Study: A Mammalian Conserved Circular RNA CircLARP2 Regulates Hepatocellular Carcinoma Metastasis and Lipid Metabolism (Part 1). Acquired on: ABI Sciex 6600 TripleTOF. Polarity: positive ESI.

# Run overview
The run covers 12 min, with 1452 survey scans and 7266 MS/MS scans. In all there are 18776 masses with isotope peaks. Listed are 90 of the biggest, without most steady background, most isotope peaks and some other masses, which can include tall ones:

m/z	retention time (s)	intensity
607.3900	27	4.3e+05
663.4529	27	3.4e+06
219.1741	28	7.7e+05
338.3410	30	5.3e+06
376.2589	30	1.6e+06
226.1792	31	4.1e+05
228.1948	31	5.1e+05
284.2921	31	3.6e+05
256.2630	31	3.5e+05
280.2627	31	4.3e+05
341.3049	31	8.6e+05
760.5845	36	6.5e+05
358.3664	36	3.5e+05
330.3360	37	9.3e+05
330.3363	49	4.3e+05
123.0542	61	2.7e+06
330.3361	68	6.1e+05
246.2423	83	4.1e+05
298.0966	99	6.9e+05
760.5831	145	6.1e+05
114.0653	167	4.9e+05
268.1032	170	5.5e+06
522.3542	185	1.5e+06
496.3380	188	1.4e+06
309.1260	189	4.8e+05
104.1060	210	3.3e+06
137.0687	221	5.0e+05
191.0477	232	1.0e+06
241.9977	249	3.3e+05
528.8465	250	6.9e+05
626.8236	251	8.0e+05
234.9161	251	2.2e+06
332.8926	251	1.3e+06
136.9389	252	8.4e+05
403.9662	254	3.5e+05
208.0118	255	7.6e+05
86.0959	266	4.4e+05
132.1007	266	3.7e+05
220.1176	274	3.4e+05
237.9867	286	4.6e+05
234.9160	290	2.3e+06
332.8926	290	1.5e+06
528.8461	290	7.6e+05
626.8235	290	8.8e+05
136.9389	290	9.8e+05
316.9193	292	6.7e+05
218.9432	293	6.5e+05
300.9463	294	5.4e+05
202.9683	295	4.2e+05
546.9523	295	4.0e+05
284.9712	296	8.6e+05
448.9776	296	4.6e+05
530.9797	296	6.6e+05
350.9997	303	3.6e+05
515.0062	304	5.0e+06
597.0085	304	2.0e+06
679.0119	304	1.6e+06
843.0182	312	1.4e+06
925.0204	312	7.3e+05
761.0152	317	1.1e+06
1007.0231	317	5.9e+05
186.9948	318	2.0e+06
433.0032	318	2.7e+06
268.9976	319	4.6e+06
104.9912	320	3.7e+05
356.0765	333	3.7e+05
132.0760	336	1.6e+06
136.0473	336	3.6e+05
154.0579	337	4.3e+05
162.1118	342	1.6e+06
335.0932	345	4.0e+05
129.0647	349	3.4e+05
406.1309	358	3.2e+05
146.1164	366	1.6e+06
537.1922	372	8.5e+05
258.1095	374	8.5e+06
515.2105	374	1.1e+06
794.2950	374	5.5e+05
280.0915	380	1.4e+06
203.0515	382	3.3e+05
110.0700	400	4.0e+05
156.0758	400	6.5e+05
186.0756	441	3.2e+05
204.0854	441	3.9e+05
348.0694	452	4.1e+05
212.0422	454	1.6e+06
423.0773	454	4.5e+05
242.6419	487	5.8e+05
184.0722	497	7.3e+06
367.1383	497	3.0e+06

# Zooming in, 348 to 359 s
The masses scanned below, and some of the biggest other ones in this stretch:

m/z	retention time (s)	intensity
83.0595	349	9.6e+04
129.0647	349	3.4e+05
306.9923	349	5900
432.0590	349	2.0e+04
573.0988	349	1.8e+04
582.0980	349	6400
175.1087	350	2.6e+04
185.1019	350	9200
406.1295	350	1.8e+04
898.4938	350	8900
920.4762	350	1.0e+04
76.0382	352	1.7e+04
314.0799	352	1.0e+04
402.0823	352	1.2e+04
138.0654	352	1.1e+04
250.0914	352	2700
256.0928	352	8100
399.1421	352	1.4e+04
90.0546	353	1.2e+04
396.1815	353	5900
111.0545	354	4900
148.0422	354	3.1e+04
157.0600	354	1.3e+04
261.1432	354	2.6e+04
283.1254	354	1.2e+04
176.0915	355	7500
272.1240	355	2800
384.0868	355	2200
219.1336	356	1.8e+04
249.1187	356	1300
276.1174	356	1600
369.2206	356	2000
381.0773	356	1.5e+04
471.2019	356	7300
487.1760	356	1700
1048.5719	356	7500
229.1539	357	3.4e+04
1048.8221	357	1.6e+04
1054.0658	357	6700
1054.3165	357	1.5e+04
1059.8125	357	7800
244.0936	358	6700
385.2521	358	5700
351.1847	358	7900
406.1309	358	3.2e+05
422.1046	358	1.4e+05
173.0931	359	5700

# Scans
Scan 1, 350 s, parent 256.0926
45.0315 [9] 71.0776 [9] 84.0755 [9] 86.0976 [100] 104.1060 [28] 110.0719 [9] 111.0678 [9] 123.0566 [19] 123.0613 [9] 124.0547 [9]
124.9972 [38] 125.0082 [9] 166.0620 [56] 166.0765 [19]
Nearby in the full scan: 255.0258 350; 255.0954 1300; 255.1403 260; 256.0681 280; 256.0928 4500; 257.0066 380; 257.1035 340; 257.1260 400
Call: Best ion formula, uncertain: C8H19NO6P+. A better scan would help confirm this. Estimated probability 0.72.
Annotated peaks: 86.0976: C5H12N+ | 104.1060: C5H14NO+ | 166.0620: C5H13NO3P+

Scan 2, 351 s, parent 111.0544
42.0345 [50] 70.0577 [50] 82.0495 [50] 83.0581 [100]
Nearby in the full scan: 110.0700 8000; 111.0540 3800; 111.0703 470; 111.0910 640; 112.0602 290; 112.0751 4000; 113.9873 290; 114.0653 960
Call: Ion formula C5H7N2O+; adduct and structure open. A better scan would help confirm this.

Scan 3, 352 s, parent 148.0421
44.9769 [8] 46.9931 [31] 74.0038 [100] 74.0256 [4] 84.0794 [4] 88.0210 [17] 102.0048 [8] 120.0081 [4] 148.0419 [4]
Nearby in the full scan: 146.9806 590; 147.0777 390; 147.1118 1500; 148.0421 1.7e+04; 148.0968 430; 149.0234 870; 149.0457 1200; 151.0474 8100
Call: Likely formula C5H9NO2S ([M+H]+, ion C5H10NO2S+).

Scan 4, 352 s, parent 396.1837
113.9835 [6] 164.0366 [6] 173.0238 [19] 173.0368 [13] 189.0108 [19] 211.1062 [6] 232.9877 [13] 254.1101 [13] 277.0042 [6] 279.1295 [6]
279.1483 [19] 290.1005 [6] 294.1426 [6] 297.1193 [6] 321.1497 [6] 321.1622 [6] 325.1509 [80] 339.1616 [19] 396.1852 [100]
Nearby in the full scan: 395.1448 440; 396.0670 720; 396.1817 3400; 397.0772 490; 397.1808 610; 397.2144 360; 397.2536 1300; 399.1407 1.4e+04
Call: Tentatively CC(N)C(=O)NC(C)C(=O)NC(C)C(=O)NC(C)C(=O)NC(C)C(=O)O or a related isomer (C15H27N5O6, [M+Na]+). Another ion of the same compound would help confirm this. Estimated probability 0.50.
Annotated peaks: 113.9835: C3NO4+ | 189.0108: C3H6N2NaO6+ | 290.1005: C13H17NNaO5+ | 339.1616: C13H24N4NaO5+ | 396.1852: C15H27N5NaO6+ (precursor)

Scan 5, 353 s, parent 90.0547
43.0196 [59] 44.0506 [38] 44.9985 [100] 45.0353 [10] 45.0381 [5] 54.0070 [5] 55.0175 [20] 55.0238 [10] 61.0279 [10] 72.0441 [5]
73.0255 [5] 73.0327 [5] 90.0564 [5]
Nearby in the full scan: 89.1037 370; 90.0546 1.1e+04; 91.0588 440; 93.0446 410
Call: [M+H]+ of C3H7NO2; best candidate, uncertain: beta-Alanine, NCCC(=O)O. Estimated probability 0.58. Likely class: Carboxylic acids and derivatives.
Annotated peaks: 44.0506: C2H6N+ | 44.9985: CHO2+ | 55.0175: C3H3O+ | 61.0279: C2H5O2+ | 72.0441: C3H6NO+ | 90.0564: C3H8NO2+ (precursor)
Chance of each structure for C3H7NO2 [M+H]+: beta-Alanine, NCCC(=O)O: 0.58 | Alanine, CC(N)C(=O)O: 0.06 | not listed: 0.36

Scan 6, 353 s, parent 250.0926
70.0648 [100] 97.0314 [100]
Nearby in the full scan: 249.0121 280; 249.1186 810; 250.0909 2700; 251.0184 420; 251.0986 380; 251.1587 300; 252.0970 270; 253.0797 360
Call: Ion formula C10H12N5O3+; adduct and structure open. May be an in-source fragment. Estimated probability 0.98.
Annotated peaks: 70.0648: C4H8N+

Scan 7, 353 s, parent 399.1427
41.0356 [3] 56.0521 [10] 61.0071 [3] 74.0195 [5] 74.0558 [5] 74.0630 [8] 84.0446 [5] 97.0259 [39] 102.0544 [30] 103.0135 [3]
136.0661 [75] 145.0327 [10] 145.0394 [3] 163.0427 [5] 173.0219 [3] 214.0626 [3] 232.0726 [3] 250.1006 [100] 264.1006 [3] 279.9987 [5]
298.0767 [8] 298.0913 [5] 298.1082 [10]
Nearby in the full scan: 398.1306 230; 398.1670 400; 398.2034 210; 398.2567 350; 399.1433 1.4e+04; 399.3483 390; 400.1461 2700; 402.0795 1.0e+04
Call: Ion formula C15H23N6O5S+; adduct and structure open. Estimated probability 0.98. Likely class: 5'-deoxyribonucleosides. A better scan would help confirm this.
Annotated peaks: 84.0446: C4H6NO+ | 102.0544: C4H8NO2+ | 145.0327: C6H9O2S+ | 163.0427: C6H11O3S+ | 250.1006: C12H16N3OS+ | 298.0913: C14H12N5O3+

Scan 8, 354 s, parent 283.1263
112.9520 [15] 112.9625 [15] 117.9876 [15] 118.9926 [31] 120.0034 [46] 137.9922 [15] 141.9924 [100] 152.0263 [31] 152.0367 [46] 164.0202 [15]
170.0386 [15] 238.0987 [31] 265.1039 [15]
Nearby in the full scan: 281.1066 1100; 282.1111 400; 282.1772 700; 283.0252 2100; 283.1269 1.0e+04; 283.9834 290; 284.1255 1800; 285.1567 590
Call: Ion formula C11H20N2NaO5+; adduct and structure open. Another ion of the same compound would help confirm this. Some main peaks are unassigned, so the spectrum may be mixed.

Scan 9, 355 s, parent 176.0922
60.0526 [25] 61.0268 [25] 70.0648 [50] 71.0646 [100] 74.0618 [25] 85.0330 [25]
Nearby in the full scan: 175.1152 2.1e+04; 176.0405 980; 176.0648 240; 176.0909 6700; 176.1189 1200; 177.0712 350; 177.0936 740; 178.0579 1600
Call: Best ion formula, uncertain: C7H14NO4+. A better scan would help confirm this. Some main peaks are unassigned, so the spectrum may be mixed.

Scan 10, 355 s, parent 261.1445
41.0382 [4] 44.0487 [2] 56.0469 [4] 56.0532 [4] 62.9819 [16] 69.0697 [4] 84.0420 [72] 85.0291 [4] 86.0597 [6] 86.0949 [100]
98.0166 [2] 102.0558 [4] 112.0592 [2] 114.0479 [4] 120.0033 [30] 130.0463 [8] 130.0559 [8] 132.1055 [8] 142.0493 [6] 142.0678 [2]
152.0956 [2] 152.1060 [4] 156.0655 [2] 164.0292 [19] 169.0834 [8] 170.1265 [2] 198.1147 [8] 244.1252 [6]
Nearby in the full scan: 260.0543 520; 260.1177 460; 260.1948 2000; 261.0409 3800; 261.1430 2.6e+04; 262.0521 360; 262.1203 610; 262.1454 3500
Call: Tentatively gamma-Glutamylleucine, CC(C)CC(NC(=O)CCC(N)C(=O)O)C(=O)O or a related isomer (C11H20N2O5, [M+H]+).

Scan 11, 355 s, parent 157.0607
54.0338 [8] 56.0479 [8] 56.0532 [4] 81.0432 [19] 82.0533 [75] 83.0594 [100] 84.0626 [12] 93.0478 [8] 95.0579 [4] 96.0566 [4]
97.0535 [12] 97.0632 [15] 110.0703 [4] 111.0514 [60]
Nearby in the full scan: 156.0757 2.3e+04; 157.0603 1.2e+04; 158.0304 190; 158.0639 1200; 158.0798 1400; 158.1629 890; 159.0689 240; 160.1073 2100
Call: [M+H]+ of C6H8N2O3, probably O=C(O)C(O)Cc1c[nH]cn1. Estimated probability 0.79. Likely class: Azoles.
Annotated peaks: 54.0338: C3H4N+ | 56.0479: C3H6N+ | 81.0432: C4H5N2+ | 83.0594: C4H7N2+
Chance of each structure for C6H8N2O3 [M+H]+: O=C(O)C(O)Cc1c[nH]cn1: 0.79 | not listed: 0.21

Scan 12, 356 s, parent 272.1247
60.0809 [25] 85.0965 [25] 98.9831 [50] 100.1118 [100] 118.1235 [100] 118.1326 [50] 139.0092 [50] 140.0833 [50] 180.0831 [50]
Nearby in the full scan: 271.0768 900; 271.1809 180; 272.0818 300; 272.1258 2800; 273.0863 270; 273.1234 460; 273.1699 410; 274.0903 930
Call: Ion formula C9H23NO6P+; adduct and structure open. Estimated probability 0.91. Likely class: Glycerophospholipids.
Annotated peaks: 60.0809: C3H10N+ | 98.9831: H4O4P+ | 100.1118: C6H14N+ | 118.1235: C6H16NO+

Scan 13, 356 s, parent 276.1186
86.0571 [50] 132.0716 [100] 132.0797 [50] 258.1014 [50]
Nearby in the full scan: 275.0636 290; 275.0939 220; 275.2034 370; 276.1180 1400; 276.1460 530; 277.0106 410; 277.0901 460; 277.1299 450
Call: Best ion formula, uncertain: C8H23NO7P+. Another ion of the same compound would help confirm this.

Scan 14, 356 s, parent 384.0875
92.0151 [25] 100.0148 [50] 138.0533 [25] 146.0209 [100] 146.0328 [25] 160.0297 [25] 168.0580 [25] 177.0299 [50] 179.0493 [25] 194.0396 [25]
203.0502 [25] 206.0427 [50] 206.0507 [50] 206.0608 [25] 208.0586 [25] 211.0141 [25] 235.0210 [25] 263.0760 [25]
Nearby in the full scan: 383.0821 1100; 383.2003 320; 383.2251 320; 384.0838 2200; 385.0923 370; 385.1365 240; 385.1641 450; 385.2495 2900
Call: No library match. Tentative formulas, best first: C12H22N3O7S2+, score 0.18. Neutral losses: C6H8O6 to 208.0586.

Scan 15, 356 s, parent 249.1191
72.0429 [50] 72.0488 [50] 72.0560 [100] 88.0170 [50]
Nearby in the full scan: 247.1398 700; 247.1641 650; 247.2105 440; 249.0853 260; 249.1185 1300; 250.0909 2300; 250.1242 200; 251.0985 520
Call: Likely formula C11H18N2O3 ([M+Na]+, ion C11H18N2NaO3+). Estimated probability 0.89. Likely class: Carboxylic acids and derivatives. Another ion of the same compound would help confirm this.
Annotated peaks: 72.0429: C3H6NO+

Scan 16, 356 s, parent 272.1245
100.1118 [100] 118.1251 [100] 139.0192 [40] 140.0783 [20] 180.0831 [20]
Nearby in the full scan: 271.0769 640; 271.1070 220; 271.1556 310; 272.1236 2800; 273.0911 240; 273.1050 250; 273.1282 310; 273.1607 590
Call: Best ion formula, uncertain: C9H23NO6P+. Estimated probability 0.89. Likely class: Glycerophospholipids. A better scan would help confirm this.
Annotated peaks: 100.1118: C6H14N+

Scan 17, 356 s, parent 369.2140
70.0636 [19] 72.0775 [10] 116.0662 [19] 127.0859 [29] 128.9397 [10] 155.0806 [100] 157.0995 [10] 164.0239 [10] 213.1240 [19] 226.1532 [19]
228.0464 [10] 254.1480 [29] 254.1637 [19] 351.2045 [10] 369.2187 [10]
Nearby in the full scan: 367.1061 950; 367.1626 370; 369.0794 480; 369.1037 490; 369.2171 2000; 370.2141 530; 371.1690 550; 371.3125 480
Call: Best ion formula, uncertain: C17H29N4O5+. Estimated probability 0.54.
Annotated peaks: 70.0636: C4H8N+ | 127.0859: C6H11N2O+ | 155.0806: C7H11N2O2+ | 157.0995: C12H13+ | 213.1240: C10H17N2O3+ | 226.1532: C11H20N3O2+ | 254.1480: C12H20N3O3+ | 254.1637: C16H20N3+ | 351.2045: C17H27N4O4+

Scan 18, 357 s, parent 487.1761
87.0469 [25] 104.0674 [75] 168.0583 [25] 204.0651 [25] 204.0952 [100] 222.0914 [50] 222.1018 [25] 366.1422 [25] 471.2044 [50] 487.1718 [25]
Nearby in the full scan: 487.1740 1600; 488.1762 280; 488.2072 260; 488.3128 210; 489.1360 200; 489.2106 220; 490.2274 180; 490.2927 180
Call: Best ion formula, uncertain: C14H37N2O12P2+. Another ion of the same compound would help confirm this. Estimated probability 0.61.
Annotated peaks: 204.0651: C11H10NO3+

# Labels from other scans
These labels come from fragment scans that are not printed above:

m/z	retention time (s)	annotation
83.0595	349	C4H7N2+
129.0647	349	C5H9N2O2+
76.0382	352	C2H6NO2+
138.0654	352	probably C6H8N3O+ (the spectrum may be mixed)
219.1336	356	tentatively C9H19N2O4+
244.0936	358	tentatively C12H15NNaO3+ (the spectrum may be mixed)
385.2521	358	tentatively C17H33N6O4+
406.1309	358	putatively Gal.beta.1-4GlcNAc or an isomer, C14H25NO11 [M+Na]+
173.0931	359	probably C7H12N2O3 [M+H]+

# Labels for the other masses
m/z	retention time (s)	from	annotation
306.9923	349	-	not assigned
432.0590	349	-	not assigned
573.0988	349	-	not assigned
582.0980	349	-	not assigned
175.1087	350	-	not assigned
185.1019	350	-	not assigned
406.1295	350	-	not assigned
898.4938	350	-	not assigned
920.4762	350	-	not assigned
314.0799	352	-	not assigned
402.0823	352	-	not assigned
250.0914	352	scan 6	probably C10H12N5O3+
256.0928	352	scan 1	tentatively C8H19NO6P+
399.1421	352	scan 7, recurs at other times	probably C15H23N6O5S+ (perhaps background, or a peak's tail)
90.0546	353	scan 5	tentatively beta-Alanine, C3H7NO2 [M+H]+
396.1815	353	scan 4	tentatively CC(N)C(=O)NC(C)C(=O)NC(C)C(=O)NC(C)C(=O)NC(C)C(=O)O or an isomer, C15H27N5O6 [M+Na]+
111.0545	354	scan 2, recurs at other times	probably C5H7N2O+ (perhaps background, or a peak's tail)
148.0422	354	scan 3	probably C5H9NO2S [M+H]+
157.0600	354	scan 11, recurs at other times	likely O=C(O)C(O)Cc1c[nH]cn1, C6H8N2O3 [M+H]+ (perhaps background, or a peak's tail)
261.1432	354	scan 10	tentatively gamma-Glutamylleucine or an isomer, C11H20N2O5 [M+H]+
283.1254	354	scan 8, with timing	probably [M+Na]+ of the molecule that gives 261.1432 (tentatively gamma-Glutamylleucine or an isomer)
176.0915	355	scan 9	tentatively C7H14NO4+ (the spectrum may be mixed)
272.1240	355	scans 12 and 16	C9H23NO6P+
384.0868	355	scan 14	not assigned
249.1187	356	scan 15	probably C11H18N2O3 [M+Na]+
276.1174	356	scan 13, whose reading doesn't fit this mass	not assigned
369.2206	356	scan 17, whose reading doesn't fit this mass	not assigned
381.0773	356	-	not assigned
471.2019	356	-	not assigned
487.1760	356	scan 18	tentatively C14H37N2O12P2+
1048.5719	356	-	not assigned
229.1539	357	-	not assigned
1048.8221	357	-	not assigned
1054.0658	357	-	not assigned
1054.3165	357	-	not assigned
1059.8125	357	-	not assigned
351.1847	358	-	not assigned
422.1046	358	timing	probably [M+K]+ of the molecule that gives 406.1309 (putatively Gal.beta.1-4GlcNAc or an isomer)

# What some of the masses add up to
- At 354 s, 2 masses probably come from one molecule, tentatively gamma-Glutamylleucine or an isomer (C11H20N2O5): 261.1432 [M+H]+ and 283.1254 [M+Na]+.
- At 358 s, 2 masses probably come from one molecule, putatively Gal.beta.1-4GlcNAc or an isomer (C14H25NO11): 406.1309 [M+Na]+ and 422.1046 [M+K]+.